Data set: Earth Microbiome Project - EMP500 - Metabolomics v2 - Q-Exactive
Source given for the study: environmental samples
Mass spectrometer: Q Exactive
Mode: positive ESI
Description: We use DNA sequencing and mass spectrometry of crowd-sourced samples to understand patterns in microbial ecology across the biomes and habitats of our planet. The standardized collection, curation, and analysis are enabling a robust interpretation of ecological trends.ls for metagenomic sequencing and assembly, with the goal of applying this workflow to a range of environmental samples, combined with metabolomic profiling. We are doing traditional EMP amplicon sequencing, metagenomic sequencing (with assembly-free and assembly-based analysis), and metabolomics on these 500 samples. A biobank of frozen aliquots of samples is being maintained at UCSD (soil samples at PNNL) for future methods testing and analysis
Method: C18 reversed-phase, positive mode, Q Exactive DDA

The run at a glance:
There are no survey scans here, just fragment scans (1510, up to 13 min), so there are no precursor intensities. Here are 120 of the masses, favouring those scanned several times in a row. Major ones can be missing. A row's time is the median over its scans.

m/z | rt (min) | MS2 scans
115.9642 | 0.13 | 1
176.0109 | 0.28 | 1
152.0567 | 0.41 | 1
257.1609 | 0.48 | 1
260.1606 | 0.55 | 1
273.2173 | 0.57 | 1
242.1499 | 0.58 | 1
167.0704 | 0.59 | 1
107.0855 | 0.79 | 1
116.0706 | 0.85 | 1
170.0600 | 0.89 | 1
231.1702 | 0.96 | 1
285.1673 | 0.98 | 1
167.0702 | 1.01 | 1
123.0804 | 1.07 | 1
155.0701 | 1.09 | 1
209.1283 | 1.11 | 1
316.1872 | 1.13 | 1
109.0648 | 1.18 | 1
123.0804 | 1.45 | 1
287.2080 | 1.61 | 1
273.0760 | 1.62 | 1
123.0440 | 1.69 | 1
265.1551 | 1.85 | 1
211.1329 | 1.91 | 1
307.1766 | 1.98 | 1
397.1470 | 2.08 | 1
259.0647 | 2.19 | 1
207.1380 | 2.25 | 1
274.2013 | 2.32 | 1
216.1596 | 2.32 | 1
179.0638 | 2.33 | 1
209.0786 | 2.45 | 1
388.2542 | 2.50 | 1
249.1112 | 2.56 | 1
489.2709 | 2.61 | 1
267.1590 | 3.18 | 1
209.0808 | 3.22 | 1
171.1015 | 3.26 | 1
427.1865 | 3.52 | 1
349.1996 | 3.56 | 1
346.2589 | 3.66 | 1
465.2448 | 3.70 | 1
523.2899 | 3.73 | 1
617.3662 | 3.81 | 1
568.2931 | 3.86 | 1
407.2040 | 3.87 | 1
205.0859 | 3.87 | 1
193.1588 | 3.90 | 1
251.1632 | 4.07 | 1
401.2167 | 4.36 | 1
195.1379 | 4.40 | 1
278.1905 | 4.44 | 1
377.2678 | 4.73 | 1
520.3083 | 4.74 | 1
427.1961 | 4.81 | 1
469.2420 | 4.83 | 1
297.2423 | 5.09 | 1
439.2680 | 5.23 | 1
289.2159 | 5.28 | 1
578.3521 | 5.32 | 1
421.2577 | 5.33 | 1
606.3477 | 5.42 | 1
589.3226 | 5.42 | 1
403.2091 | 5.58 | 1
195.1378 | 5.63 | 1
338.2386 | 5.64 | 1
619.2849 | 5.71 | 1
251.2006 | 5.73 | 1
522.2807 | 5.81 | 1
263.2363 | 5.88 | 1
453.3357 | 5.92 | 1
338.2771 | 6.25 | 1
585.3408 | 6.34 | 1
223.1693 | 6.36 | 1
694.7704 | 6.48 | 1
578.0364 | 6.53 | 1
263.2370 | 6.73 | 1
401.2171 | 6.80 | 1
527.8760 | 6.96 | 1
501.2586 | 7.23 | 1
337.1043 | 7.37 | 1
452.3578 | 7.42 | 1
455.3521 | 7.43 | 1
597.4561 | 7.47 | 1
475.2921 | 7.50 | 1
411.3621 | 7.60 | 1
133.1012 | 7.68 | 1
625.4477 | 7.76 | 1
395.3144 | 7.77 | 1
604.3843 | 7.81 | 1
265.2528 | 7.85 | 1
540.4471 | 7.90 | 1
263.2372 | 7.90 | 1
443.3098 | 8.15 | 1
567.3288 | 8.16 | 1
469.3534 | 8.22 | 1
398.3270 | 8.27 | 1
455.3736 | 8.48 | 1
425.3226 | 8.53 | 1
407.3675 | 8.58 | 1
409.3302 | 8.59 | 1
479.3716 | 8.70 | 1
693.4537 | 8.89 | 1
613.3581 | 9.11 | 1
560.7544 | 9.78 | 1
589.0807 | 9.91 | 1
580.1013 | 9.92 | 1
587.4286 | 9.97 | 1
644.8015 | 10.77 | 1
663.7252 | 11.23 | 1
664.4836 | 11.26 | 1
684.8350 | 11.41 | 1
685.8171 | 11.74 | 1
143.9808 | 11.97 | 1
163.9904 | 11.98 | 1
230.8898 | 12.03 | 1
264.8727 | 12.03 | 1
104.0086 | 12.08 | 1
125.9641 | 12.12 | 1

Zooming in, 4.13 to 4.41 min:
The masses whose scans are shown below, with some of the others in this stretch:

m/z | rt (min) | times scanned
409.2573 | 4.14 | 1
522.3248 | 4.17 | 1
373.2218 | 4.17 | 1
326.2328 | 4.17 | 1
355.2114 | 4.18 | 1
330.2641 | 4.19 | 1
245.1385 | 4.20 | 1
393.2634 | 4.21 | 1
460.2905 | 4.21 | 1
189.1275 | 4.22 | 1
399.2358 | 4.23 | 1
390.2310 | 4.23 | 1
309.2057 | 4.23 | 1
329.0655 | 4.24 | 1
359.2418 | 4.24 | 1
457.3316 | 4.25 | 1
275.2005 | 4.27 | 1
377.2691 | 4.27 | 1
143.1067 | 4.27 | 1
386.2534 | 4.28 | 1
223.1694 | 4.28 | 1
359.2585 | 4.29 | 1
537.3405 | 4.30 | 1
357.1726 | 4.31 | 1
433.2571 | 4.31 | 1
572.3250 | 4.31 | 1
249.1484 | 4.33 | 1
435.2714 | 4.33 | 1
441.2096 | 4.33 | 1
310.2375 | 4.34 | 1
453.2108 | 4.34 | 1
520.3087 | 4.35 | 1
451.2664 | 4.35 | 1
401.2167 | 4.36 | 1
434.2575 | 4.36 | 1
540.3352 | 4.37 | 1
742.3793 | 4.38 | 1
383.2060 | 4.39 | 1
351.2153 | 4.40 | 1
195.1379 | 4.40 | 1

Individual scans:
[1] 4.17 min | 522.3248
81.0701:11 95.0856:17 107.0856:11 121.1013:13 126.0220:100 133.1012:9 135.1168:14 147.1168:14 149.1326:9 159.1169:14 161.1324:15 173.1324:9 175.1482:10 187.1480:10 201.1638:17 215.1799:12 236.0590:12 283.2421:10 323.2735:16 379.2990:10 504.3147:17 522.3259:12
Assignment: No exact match. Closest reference: (((7b)-7-hydroxy-24-oxocholan-24-yl)amino)ethanesulfonic acid, CC(CCC(=O)NCCS(=O)(=O)O)C1CCC2C3C(O)CC4CCCCC4(C)C3CCC12C ([M+H-H2O]+ 466.2986), shifted by +56.0262 (+C3H4O). Ion formula C29H48NO5S+. Treat the relationship as a lead only.

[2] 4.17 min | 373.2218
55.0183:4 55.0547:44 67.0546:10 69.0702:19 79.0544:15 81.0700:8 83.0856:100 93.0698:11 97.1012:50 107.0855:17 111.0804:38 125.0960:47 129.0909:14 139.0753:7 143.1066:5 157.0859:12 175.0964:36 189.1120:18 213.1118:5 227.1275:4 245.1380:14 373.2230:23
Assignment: Best ion formula, uncertain: C19H33O7+. Estimated probability 0.88.

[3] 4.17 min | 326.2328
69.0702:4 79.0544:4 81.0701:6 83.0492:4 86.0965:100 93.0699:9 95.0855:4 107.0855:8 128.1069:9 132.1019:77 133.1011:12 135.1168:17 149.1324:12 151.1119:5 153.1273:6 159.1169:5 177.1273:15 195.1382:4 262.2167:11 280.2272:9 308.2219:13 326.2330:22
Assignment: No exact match. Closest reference: JA-L-Ile, CCC=CCC1C(=O)CCC1CC(=O)NC(C(=O)O)C(C)CC ([M+H]+ 324.2169), shifted by +2.0157 (+H2). That gives C18H31NO4 ([M+H]+). The scaffold is a hypothesis.

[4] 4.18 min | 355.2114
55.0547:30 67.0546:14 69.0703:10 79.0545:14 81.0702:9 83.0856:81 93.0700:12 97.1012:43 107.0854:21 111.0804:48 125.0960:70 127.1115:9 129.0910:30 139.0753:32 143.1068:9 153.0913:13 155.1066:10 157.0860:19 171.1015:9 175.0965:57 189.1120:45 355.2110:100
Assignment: Best ion formula, uncertain: C19H31O6+. Estimated probability 0.88.

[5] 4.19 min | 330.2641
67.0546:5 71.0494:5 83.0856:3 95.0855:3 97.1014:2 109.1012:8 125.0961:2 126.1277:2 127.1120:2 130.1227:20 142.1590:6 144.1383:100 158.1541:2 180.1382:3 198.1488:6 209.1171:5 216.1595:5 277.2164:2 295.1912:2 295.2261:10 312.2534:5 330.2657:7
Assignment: Composition C18H36NO4+; not identified further. Estimated probability 0.98.

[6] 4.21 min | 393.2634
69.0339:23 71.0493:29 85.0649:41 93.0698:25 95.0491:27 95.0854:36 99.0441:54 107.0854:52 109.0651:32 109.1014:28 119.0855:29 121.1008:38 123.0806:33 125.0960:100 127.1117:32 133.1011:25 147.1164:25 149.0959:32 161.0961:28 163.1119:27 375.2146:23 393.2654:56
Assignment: Composition C23H37O5+; not identified further. Another ion of the same compound would help confirm this. Estimated probability 0.97.

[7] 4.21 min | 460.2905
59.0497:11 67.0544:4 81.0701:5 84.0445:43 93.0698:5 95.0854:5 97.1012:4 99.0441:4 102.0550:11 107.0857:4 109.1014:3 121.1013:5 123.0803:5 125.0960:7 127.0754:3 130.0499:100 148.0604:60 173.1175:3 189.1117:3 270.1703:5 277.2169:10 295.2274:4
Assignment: Ion C23H42NO8+, likely [M+H]+ of C23H41NO8; structure open. Estimated probability 0.92.

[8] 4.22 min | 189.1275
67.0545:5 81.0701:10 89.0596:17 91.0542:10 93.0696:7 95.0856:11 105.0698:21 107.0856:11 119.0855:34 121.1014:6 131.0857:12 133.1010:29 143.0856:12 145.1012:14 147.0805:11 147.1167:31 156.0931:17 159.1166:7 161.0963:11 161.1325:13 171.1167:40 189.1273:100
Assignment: Composition C13H17O+; not identified further. Estimated probability 1.00.

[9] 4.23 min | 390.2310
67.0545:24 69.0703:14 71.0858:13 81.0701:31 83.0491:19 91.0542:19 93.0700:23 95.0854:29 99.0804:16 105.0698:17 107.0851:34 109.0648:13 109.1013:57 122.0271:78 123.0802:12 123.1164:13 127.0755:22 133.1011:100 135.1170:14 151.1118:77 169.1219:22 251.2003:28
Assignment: Ion C19H36NO5S+, likely [M+H]+ of C19H35NO5S; structure open. A better scan would help confirm this. Estimated probability 0.70.

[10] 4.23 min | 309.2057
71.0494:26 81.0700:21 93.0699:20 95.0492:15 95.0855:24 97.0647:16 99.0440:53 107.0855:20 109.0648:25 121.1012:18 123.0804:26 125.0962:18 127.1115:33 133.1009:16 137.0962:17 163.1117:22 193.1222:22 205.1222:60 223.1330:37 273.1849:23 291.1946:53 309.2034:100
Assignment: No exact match. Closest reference: FA 18:3;O2 ([M+H-H2O]+ 293.2111), shifted by +15.9949 (+O). That gives C18H29O4+. Treat the relationship as a lead only.

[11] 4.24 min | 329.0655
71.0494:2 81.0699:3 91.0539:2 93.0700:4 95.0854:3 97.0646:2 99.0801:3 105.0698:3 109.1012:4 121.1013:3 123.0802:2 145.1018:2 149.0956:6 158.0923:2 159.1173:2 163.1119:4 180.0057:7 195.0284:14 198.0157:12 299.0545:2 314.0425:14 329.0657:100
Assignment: Formula C17H12O7 ([M+H]+), rings plus double bonds: 12. No structure assigned.

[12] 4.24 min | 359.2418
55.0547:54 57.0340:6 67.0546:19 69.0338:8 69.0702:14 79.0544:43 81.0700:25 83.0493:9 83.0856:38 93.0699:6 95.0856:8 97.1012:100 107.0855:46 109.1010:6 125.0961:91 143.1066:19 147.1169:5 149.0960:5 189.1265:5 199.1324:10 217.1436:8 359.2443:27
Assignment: Composition C19H35O6+; not identified further. Another ion of the same compound would help confirm this. Estimated probability 0.90.

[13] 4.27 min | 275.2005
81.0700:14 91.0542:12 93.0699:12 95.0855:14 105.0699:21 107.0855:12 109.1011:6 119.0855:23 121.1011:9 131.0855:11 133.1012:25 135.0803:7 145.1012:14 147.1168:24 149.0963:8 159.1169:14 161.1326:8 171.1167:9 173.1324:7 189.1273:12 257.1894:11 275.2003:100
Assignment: Composition C18H27O2+; not identified further. Estimated probability 1.00. Class: Fatty Acyls.

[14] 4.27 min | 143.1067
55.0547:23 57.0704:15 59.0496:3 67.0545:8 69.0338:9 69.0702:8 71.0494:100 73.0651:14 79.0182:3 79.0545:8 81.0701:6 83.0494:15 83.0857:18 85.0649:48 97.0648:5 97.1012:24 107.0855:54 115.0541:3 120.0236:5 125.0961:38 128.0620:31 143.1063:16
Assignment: Composition C8H15O2+; not identified further. Estimated probability 1.00.

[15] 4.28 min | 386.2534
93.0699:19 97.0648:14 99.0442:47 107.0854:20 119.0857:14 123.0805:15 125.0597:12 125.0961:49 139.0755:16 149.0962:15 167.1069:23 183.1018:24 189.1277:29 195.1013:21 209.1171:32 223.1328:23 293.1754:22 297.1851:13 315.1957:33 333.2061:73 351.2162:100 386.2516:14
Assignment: Best ion formula, uncertain: C20H36NO6+. Estimated probability 0.85.

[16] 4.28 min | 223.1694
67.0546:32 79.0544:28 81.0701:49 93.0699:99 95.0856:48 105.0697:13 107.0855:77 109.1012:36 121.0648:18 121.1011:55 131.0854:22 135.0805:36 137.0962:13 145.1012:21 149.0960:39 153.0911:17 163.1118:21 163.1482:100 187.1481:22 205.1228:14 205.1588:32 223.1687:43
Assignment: Composition C14H23O2+; not identified further. Estimated probability 1.00.

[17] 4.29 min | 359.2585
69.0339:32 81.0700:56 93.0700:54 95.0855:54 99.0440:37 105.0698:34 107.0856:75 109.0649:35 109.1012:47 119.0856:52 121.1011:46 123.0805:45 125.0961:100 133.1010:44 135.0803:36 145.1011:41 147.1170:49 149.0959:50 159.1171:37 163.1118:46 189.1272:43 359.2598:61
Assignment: Best ion formula, uncertain: C23H35O3+. Estimated probability 0.78.

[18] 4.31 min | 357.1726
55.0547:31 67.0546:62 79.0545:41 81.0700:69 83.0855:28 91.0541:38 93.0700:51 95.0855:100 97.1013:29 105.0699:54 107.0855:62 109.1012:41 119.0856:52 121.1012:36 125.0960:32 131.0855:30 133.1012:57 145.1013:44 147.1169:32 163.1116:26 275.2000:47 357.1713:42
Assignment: Low-mass fragments fit 133.1012 C10H13+, 107.0855 C8H11+, 95.0855 C7H11+, 81.0700 C6H9+, 67.0546 C5H7+. Candidate ion formulas, none certain: C18H29O5S+, score 0.79; C21H26ClN2O+, score 0.20.

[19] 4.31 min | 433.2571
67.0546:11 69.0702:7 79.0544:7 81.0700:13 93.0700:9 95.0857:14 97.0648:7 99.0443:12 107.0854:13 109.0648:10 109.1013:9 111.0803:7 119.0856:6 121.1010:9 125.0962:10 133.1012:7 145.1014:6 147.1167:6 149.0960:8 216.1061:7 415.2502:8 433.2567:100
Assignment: Best ion formula, uncertain: C23H38NaO6+. A better scan would help confirm this. Estimated probability 0.77.

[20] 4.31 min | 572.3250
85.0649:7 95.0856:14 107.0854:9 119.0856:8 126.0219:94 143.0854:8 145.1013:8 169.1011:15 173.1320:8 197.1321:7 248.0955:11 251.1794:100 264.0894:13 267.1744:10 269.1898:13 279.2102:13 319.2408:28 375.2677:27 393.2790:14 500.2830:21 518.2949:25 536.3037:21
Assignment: Composition C29H50NO8S+; not identified further. Estimated probability 0.99. Class: Steroids and steroid derivatives.

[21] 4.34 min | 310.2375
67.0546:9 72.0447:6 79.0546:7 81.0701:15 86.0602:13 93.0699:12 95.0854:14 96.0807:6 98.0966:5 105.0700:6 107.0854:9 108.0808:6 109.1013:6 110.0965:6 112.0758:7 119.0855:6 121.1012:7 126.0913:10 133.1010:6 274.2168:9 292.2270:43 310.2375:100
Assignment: Composition C18H32NO3+; not identified further. Estimated probability 0.99.

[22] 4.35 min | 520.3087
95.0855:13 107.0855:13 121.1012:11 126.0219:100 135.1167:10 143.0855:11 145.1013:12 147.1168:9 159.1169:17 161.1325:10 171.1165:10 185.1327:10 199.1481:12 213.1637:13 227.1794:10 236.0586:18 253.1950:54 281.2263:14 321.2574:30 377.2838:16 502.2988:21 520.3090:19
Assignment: Best ion formula, uncertain: C29H46NO5S+. Estimated probability 0.69.

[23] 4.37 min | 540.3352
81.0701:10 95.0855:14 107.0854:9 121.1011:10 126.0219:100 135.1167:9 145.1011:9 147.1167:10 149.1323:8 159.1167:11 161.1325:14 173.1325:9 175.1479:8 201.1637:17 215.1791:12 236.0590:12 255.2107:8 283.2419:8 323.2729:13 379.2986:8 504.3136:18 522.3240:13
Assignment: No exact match. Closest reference: (((7a,12b)-7,12-dihydroxy-24-oxocholan-24-yl)amino)ethanesulfonic acid, CC(CCC(=O)NCCS(=O)(=O)O)C1CCC2C3C(O)CC4CCCCC4(C)C3CC(O)C12C ([M+H-H2O]+ 482.2935), shifted by +58.0419 (+C3H6O). That gives C29H50NO6S+. The formula is firmer than the structure.

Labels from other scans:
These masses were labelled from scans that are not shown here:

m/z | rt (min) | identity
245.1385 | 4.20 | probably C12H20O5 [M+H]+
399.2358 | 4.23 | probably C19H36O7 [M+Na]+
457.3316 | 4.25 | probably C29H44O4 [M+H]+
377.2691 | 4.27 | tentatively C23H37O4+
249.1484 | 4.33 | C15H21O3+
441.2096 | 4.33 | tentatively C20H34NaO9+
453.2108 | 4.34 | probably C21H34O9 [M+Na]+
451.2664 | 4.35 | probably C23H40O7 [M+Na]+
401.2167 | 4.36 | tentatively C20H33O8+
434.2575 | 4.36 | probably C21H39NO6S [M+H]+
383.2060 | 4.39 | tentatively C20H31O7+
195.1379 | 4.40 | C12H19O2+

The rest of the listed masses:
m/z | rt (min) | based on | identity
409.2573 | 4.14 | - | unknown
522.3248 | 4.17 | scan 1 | C29H48NO5S+
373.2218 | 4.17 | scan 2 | tentatively C19H33O7+
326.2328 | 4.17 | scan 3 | probably C18H31NO4 [M+H]+
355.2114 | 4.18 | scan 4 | tentatively C19H31O6+
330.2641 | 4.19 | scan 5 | C18H36NO4+
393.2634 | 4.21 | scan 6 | probably C23H37O5+
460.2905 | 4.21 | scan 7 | probably C23H41NO8 [M+H]+
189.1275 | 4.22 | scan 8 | C13H17O+
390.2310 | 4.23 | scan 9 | probably C19H35NO5S [M+H]+
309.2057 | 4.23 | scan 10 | C18H29O4+
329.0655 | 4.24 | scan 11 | probably C17H12O7 [M+H]+
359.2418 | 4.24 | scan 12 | probably C19H35O6+
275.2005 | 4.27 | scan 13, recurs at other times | C18H27O2+ (perhaps background, or a peak's tail)
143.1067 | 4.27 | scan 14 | C8H15O2+
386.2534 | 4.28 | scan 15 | tentatively C20H36NO6+
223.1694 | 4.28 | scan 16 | C14H23O2+
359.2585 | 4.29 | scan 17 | tentatively C23H35O3+
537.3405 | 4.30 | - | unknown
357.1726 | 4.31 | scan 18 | unknown
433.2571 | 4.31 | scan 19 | tentatively C23H38NaO6+
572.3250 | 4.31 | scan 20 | C29H50NO8S+
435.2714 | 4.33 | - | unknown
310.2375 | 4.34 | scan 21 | C18H32NO3+
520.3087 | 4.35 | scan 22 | tentatively C29H46NO5S+
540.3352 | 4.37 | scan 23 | C29H50NO6S+
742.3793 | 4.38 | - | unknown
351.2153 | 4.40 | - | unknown